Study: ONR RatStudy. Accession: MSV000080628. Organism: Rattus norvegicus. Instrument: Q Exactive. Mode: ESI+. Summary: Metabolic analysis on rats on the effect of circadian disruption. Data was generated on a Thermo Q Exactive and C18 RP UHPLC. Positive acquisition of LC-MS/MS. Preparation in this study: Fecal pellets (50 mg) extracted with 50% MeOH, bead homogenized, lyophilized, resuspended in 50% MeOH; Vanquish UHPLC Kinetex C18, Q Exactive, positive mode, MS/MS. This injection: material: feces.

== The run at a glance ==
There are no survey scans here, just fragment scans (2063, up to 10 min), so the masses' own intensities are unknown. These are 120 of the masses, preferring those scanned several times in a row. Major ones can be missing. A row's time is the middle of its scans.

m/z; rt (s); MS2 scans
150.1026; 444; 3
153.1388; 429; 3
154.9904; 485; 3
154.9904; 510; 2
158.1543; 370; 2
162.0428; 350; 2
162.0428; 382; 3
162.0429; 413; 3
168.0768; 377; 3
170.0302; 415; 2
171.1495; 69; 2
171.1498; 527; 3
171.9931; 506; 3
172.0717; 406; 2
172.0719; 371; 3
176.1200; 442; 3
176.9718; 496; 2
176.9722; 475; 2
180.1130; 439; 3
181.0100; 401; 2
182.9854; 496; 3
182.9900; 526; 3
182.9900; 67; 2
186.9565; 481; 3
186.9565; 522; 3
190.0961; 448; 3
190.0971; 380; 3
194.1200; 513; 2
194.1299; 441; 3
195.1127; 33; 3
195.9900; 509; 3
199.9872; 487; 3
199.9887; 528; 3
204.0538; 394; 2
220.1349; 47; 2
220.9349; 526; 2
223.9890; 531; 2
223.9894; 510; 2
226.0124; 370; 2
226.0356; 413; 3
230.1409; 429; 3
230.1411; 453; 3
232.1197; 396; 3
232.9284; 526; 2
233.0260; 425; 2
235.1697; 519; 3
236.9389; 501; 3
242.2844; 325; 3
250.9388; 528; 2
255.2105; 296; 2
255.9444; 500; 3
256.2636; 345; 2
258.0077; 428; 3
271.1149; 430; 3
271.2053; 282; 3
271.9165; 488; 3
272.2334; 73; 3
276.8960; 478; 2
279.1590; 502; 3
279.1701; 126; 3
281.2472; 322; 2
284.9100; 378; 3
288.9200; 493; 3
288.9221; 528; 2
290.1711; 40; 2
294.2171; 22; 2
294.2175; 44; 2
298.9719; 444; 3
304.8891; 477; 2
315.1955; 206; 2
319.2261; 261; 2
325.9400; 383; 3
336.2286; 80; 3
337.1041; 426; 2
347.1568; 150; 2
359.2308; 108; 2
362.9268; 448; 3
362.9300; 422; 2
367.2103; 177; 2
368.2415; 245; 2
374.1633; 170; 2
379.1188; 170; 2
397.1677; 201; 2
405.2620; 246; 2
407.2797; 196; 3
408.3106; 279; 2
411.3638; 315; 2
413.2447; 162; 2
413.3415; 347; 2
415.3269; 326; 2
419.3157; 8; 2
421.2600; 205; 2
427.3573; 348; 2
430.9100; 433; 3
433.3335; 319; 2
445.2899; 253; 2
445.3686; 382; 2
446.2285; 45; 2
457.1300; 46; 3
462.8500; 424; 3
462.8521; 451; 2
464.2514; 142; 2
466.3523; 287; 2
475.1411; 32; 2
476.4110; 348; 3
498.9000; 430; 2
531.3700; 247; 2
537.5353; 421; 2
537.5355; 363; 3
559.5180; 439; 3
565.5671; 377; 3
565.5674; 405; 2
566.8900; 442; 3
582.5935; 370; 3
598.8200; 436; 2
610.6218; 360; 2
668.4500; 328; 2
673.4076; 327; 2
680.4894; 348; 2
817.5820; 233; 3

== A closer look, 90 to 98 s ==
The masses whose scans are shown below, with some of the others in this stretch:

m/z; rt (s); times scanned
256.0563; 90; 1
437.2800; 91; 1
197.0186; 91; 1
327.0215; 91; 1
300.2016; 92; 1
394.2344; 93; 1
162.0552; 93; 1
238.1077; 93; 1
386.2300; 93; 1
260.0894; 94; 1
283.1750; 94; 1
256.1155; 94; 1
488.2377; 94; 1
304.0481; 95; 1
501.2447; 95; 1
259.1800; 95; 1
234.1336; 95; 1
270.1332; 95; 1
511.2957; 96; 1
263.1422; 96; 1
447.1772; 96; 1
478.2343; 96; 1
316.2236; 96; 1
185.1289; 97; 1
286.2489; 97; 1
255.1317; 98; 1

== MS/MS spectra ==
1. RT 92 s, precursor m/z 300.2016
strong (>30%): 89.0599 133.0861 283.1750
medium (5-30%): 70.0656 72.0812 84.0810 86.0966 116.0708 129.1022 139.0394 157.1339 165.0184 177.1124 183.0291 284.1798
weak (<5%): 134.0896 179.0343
Ion formula C12H30NO7+; adduct and structure open.
Peak assignments: 283.1750 C12H27O7+ | 139.0394 C7H7O3+ | 133.0861 C6H13O3+ | 89.0599 C4H9O2+

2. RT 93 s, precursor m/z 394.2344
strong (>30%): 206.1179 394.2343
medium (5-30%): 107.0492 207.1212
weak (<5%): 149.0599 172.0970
Likely formula C20H31N3O5 ([M+H]+, ion C20H32N3O5+).
Peak assignments: 394.2343 precursor | 206.1179 C12H16NO2+ | 172.0970 C8H14NO3+ | 149.0599 C9H9O2+ | 107.0492 C7H7O+
Chance of each structure for C20H31N3O5 [M+H]+: O=C(O)CCC(=O)NCCCCNCCCNC(=O)CCc1ccc(O)cc1 (in silico): 0.23 | something else: 0.77

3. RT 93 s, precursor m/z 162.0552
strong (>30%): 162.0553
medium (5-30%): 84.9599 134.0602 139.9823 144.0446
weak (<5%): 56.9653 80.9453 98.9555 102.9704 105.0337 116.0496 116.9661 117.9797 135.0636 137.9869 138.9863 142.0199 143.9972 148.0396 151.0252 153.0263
Likely formula C9H7NO2 ([M+H]+, ion C9H8NO2+).

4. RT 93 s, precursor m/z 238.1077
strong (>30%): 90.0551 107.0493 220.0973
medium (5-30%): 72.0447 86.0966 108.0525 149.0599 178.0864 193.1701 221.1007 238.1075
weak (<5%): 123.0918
Ion formula C12H16NO4+; adduct and structure open.
Peak assignments: 238.1075 precursor | 220.0973 C12H14NO3+ | 178.0864 C10H12NO2+ | 149.0599 C9H9O2+ | 107.0493 C7H7O+ | 90.0551 C3H8NO2+ | 86.0966 C5H12N+ | 72.0447 C3H6NO+

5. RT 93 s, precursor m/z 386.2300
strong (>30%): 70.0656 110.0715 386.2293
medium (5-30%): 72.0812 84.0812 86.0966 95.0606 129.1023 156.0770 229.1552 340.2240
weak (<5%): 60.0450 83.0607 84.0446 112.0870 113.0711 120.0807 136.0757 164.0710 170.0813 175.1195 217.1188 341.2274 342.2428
Likely formula C18H31N3O6 ([M+H]+, ion C18H32N3O6+).
Peak assignments: 386.2293 precursor | 340.2240 C17H30N3O4+ | 229.1552 C11H21N2O3+ | 217.1188 C9H17N2O4+ | 170.0813 C8H12NO3+ | 164.0710 C9H10NO2+ | 156.0770 C6H10N3O2+ | 136.0757 C8H10NO+ | 129.1023 C6H13N2O+ | 120.0807 C8H10N+ | 113.0711 C5H9N2O+ | 112.0870 C5H10N3+ | 110.0715 C5H8N3+ | 95.0606 C5H7N2+ | 86.0966 C5H12N+ | 84.0812 C5H10N+ | 84.0446 C4H6NO+ | 83.0607 C4H7N2+ | 72.0812 C4H10N+ | 70.0656 C4H8N+ | 60.0450 C2H6NO+

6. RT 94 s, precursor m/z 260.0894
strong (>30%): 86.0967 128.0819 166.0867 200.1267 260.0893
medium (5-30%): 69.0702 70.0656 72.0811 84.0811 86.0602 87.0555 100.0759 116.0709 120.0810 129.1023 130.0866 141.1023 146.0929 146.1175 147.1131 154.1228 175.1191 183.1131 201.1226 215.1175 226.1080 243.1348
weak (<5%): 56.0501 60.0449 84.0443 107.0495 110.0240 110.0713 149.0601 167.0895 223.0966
Best ion formula, uncertain: C12H15NNaO4+.

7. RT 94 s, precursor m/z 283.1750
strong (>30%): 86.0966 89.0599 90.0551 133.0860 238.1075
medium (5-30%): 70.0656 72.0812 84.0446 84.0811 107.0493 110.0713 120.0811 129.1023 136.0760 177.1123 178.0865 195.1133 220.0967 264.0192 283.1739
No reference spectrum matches. No formula scored well. Low-mass fragments fit 120.0811 C8H10N+, 90.0551 C3H8NO2+, 89.0599 C4H9O2+, 86.0966 C5H12N+, 84.0811 C5H10N+, 84.0446 C4H6NO+, 72.0812 C4H10N+, 70.0656 C4H8N+. Possible markers: 120.0811 (phenylalanine immonium), 89.0599 (polyethylene glycol unit), 86.0966 (leucine or isoleucine immonium).

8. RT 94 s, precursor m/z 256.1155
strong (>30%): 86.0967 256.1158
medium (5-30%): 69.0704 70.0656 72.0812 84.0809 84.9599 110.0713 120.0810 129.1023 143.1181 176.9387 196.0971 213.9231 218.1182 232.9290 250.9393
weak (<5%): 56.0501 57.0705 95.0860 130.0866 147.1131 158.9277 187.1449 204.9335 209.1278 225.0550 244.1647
Likely formula C10H19NO5 ([M+Na]+, ion C10H19NNaO5+). Another ion of the same compound would help confirm this.
Peak assignments: 256.1158 precursor | 196.0971 C10H14NO3+ | 130.0866 C6H12NO2+ | 120.0810 C8H10N+ | 95.0860 C7H11+ | 86.0967 C5H12N+ | 84.0809 C5H10N+ | 72.0812 C4H10N+ | 70.0656 C4H8N+ | 69.0704 C5H9+ | 57.0705 C4H9+ | 56.0501 C3H6N+

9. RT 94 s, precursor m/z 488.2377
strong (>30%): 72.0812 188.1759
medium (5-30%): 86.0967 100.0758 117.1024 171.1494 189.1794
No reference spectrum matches. No formula scored well. Low-mass fragments fit 117.1024 C5H13N2O+, 86.0967 C5H12N+, 72.0812 C4H10N+.

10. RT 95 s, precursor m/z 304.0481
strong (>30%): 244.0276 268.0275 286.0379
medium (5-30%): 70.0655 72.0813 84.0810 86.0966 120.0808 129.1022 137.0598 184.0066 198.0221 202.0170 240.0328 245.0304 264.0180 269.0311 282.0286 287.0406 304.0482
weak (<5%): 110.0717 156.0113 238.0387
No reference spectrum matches. Formula candidates: C11H14NO7S+ 0.55. The first would be C11H13NO7S as [M+H]+. Under C11H14NO7S+: assigned product ions: 286.0379 C11H12NO6S+, 268.0275 C11H10NO5S+, 264.0180 C8H10NO7S+, 244.0276 C9H10NO5S+, 240.0328 C10H10NO4S+, 238.0387 C7H12NO6S+, 202.0170 C7H8NO4S+, 198.0221 C8H8NO3S+, 184.0066 C7H6NO3S+, 156.0113 C6H6NO2S+, 137.0598 C8H9O2+, 120.0808 C8H10N+, 84.0810 C5H10N+, 72.0813 C4H10N+, 70.0655 C4H8N+. Mass differences fit H2O to 286.0379, 2 H2O to 268.0275, C2H4O2 to 244.0276, CH2O2 + H2O to 240.0328.

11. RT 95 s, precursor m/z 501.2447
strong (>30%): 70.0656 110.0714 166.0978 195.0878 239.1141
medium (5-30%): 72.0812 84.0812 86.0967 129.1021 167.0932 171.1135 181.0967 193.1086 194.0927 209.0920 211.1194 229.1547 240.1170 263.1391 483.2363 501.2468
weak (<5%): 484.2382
Likely formula C24H32N6O6 ([M+H]+, ion C24H33N6O6+). This scan alone may not settle the call.
Peak assignments: 501.2468 precursor | 483.2363 C24H31N6O5+ | 263.1391 C14H19N2O3+ | 239.1141 C10H15N4O3+ | 229.1547 C11H21N2O3+ | 209.0920 C10H13N2O3+ | 194.0927 C9H12N3O2+ | 181.0967 C9H13N2O2+ | 171.1135 C8H15N2O2+ | 167.0932 C7H11N4O+ | 166.0978 C8H12N3O+ | 129.1021 C6H13N2O+ | 110.0714 C5H8N3+ | 86.0967 C5H12N+ | 84.0812 C5H10N+ | 72.0812 C4H10N+ | 70.0656 C4H8N+
Chance of each structure for C24H32N6O6 [M+H]+: CC(O)C(NC(=O)C(N)Cc1cnc[nH]1)C(=O)N1CCCC1C(=O)NC(Cc1ccccc1)C(=O)O (in silico): 0.19 | something else: 0.81

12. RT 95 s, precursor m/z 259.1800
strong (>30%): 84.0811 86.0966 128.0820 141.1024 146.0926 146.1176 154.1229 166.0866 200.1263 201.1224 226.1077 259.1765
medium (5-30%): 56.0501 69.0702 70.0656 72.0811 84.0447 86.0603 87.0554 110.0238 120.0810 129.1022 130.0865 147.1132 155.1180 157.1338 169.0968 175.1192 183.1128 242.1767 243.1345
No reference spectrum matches. No formula scored well. Low-mass fragments fit 120.0810 C8H10N+, 87.0554 C3H7N2O+, 86.0966 C5H12N+, 86.0603 C4H8NO+, 84.0811 C5H10N+, 84.0447 C4H6NO+, 72.0811 C4H10N+, 70.0656 C4H8N+, 69.0702 C5H9+, 56.0501 C3H6N+. Possible markers: 120.0810 (phenylalanine immonium), 86.0966 (leucine or isoleucine immonium), 84.0811 (lysine or pipecolate immonium).

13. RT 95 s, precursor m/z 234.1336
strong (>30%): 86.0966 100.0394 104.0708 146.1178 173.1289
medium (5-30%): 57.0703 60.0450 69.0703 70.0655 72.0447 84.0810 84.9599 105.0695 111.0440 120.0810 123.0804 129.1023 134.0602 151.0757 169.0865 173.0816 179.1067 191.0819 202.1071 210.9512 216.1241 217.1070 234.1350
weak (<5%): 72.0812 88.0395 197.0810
Comes out with scan 8, and together they fit one molecule, C10H19NO5, as [M+Na]+ there and [M+H]+ here. That would make the ion C10H20NO5+.
Peak assignments: 234.1350 precursor | 217.1070 C10H17O5+ | 216.1241 C10H18NO4+ | 202.1071 C9H16NO4+ | 173.0816 C8H13O4+ | 169.0865 C9H13O3+ | 151.0757 C9H11O2+ | 146.1178 C7H16NO2+ | 134.0602 C8H8NO+ | 123.0804 C8H11O+ | 120.0810 C8H10N+ | 111.0440 C6H7O2+ | 105.0695 C8H9+ | 104.0708 C4H10NO2+ | 100.0394 C4H6NO2+ | 88.0395 C3H6NO2+ | 86.0966 C5H12N+ | 84.0810 C5H10N+ | 72.0812 C4H10N+ | 72.0447 C3H6NO+ | 70.0655 C4H8N+ | 69.0703 C5H9+ | 60.0450 C2H6NO+ | 57.0703 C4H9+
Chance of each structure for C10H19NO5 [M+H]+: Hopantenic acid, CC(C)(CO)C(O)C(=O)NCCCC(=O)O: 0.48 | Methyl pantothenate, COC(=O)CCNC(=O)C(O)C(C)(C)CO: 0.09 | something else: 0.43

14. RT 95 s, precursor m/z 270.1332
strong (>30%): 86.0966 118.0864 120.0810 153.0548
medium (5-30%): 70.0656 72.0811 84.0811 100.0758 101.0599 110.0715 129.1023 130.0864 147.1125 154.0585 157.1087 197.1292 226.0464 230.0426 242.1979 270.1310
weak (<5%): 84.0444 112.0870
Likely formula C13H19NO5 ([M+H]+, ion C13H20NO5+).
Peak assignments: 270.1310 precursor | 153.0548 C8H9O3+ | 130.0864 C6H12NO2+ | 120.0810 C8H10N+ | 118.0864 C5H12NO2+ | 101.0599 C5H9O2+ | 100.0758 C5H10NO+ | 86.0966 C5H12N+ | 84.0811 C5H10N+ | 84.0444 C4H6NO+ | 72.0811 C4H10N+ | 70.0656 C4H8N+

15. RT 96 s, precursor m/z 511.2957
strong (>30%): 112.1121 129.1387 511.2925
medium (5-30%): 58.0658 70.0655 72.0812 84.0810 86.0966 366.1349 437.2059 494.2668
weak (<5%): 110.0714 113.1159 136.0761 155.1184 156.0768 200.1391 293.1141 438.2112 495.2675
Best ion formula, uncertain: C28H39N4O5+.
Peak assignments: 511.2925 precursor | 494.2668 C28H36N3O5+ | 437.2059 C25H29N2O5+ | 366.1349 C21H20NO5+ | 293.1141 C14H17N2O5+ | 200.1391 C9H18N3O2+ | 156.0768 C6H10N3O2+ | 155.1184 C8H15N2O+ | 136.0761 C8H10NO+ | 129.1387 C7H17N2+ | 112.1121 C7H14N+ | 110.0714 C5H8N3+ | 86.0966 C5H12N+ | 84.0810 C5H10N+ | 72.0812 C4H10N+ | 70.0655 C4H8N+ | 58.0658 C3H8N+

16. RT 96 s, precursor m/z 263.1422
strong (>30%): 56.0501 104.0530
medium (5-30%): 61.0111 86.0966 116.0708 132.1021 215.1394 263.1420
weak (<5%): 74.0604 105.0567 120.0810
Ion formula C11H23N2O3S+; adduct and structure open. Class: Carboxylic acids and derivatives.
Peak assignments: 263.1420 precursor | 215.1394 C10H19N2O3+ | 132.1021 C6H14NO2+ | 120.0810 C8H10N+ | 116.0708 C5H10NO2+ | 104.0530 C4H10NS+ | 86.0966 C5H12N+ | 74.0604 C3H8NO+ | 61.0111 C2H5S+ | 56.0501 C3H6N+

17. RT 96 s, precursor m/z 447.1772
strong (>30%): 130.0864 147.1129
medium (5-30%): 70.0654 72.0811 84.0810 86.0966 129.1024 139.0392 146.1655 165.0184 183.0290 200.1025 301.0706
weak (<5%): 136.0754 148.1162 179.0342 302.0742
Likely formula C22H26N2O8 ([M+H]+, ion C22H27N2O8+).
Peak assignments: 301.0706 C16H13O6+ | 183.0290 C8H7O5+ | 179.0342 C9H7O4+ | 165.0184 C8H5O4+ | 147.1129 C6H15N2O2+ | 139.0392 C7H7O3+ | 136.0754 C8H10NO+ | 130.0864 C6H12NO2+ | 129.1024 C6H13N2O+ | 86.0966 C5H12N+ | 84.0810 C5H10N+ | 72.0811 C4H10N+ | 70.0654 C4H8N+

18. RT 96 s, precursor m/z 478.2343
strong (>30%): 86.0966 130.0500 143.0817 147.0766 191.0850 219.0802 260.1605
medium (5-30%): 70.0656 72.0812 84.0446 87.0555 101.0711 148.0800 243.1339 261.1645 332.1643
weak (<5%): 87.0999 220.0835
Likely formula C19H35N5O7S ([M+H]+, ion C19H36N5O7S+). Class: Polypeptides.
Peak assignments: 332.1643 C14H26N3O4S+ | 260.1605 C11H22N3O4+ | 243.1339 C11H19N2O4+ | 147.0766 C5H11N2O3+ | 143.0817 C6H11N2O2+ | 130.0500 C5H8NO3+ | 101.0711 C4H9N2O+ | 87.0555 C3H7N2O+ | 86.0966 C5H12N+ | 84.0446 C4H6NO+ | 72.0812 C4H10N+ | 70.0656 C4H8N+

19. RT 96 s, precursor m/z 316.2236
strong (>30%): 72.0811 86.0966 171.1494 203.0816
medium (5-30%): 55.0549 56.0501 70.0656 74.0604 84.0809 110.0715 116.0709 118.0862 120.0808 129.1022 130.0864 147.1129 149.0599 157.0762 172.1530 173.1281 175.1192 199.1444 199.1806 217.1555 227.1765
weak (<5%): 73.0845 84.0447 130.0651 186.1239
Likely formula C15H29N3O4 ([M+H]+, ion C15H30N3O4+).
Peak assignments: 227.1765 C12H23N2O2+ | 217.1555 C10H21N2O3+ | 199.1806 C11H23N2O+ | 199.1444 C10H19N2O2+ | 186.1239 C8H16N3O2+ | 173.1281 C8H17N2O2+ | 171.1494 C9H19N2O+ | 157.0762 C10H9N2+ | 149.0599 C9H9O2+ | 147.1129 C6H15N2O2+ | 130.0864 C6H12NO2+ | 130.0651 C9H8N+ | 129.1022 C6H13N2O+ | 120.0808 C8H10N+ | 118.0862 C5H12NO2+ | 116.0709 C5H10NO2+ | 110.0715 C5H8N3+ | 86.0966 C5H12N+ | 84.0809 C5H10N+ | 84.0447 C4H6NO+ | 74.0604 C3H8NO+ | 72.0811 C4H10N+ | 70.0656 C4H8N+ | 56.0501 C3H6N+ | 55.0549 C4H7+

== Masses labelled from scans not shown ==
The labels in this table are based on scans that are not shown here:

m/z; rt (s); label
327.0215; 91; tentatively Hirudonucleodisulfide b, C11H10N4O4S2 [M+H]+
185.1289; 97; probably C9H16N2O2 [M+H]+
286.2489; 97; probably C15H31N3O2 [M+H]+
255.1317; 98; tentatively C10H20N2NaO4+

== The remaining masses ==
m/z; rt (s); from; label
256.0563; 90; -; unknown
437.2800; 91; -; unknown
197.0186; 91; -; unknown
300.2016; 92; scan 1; C12H30NO7+
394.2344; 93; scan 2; probably C20H31N3O5 [M+H]+
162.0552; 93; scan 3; probably C9H7NO2 [M+H]+
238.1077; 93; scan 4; C12H16NO4+
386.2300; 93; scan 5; probably C18H31N3O6 [M+H]+
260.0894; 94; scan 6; tentatively C12H15NNaO4+
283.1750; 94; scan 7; unknown
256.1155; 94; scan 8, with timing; probably [M+Na]+ of the molecule that gives 234.1336 (C10H19NO5)
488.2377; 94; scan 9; unknown
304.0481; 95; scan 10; unknown
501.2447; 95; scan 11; probably C24H32N6O6 [M+H]+
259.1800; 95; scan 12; unknown
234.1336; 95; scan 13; probably C10H19NO5 [M+H]+
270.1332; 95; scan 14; probably C13H19NO5 [M+H]+
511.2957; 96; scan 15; tentatively C28H39N4O5+
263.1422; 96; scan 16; C11H23N2O3S+
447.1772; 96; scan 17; probably C22H26N2O8 [M+H]+
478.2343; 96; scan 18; probably C19H35N5O7S [M+H]+
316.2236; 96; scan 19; probably C15H29N3O4 [M+H]+

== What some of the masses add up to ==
- At 95 s, 2 masses probably come from one molecule, C10H19NO5: 234.1336 [M+H]+ and 256.1155 [M+Na]+.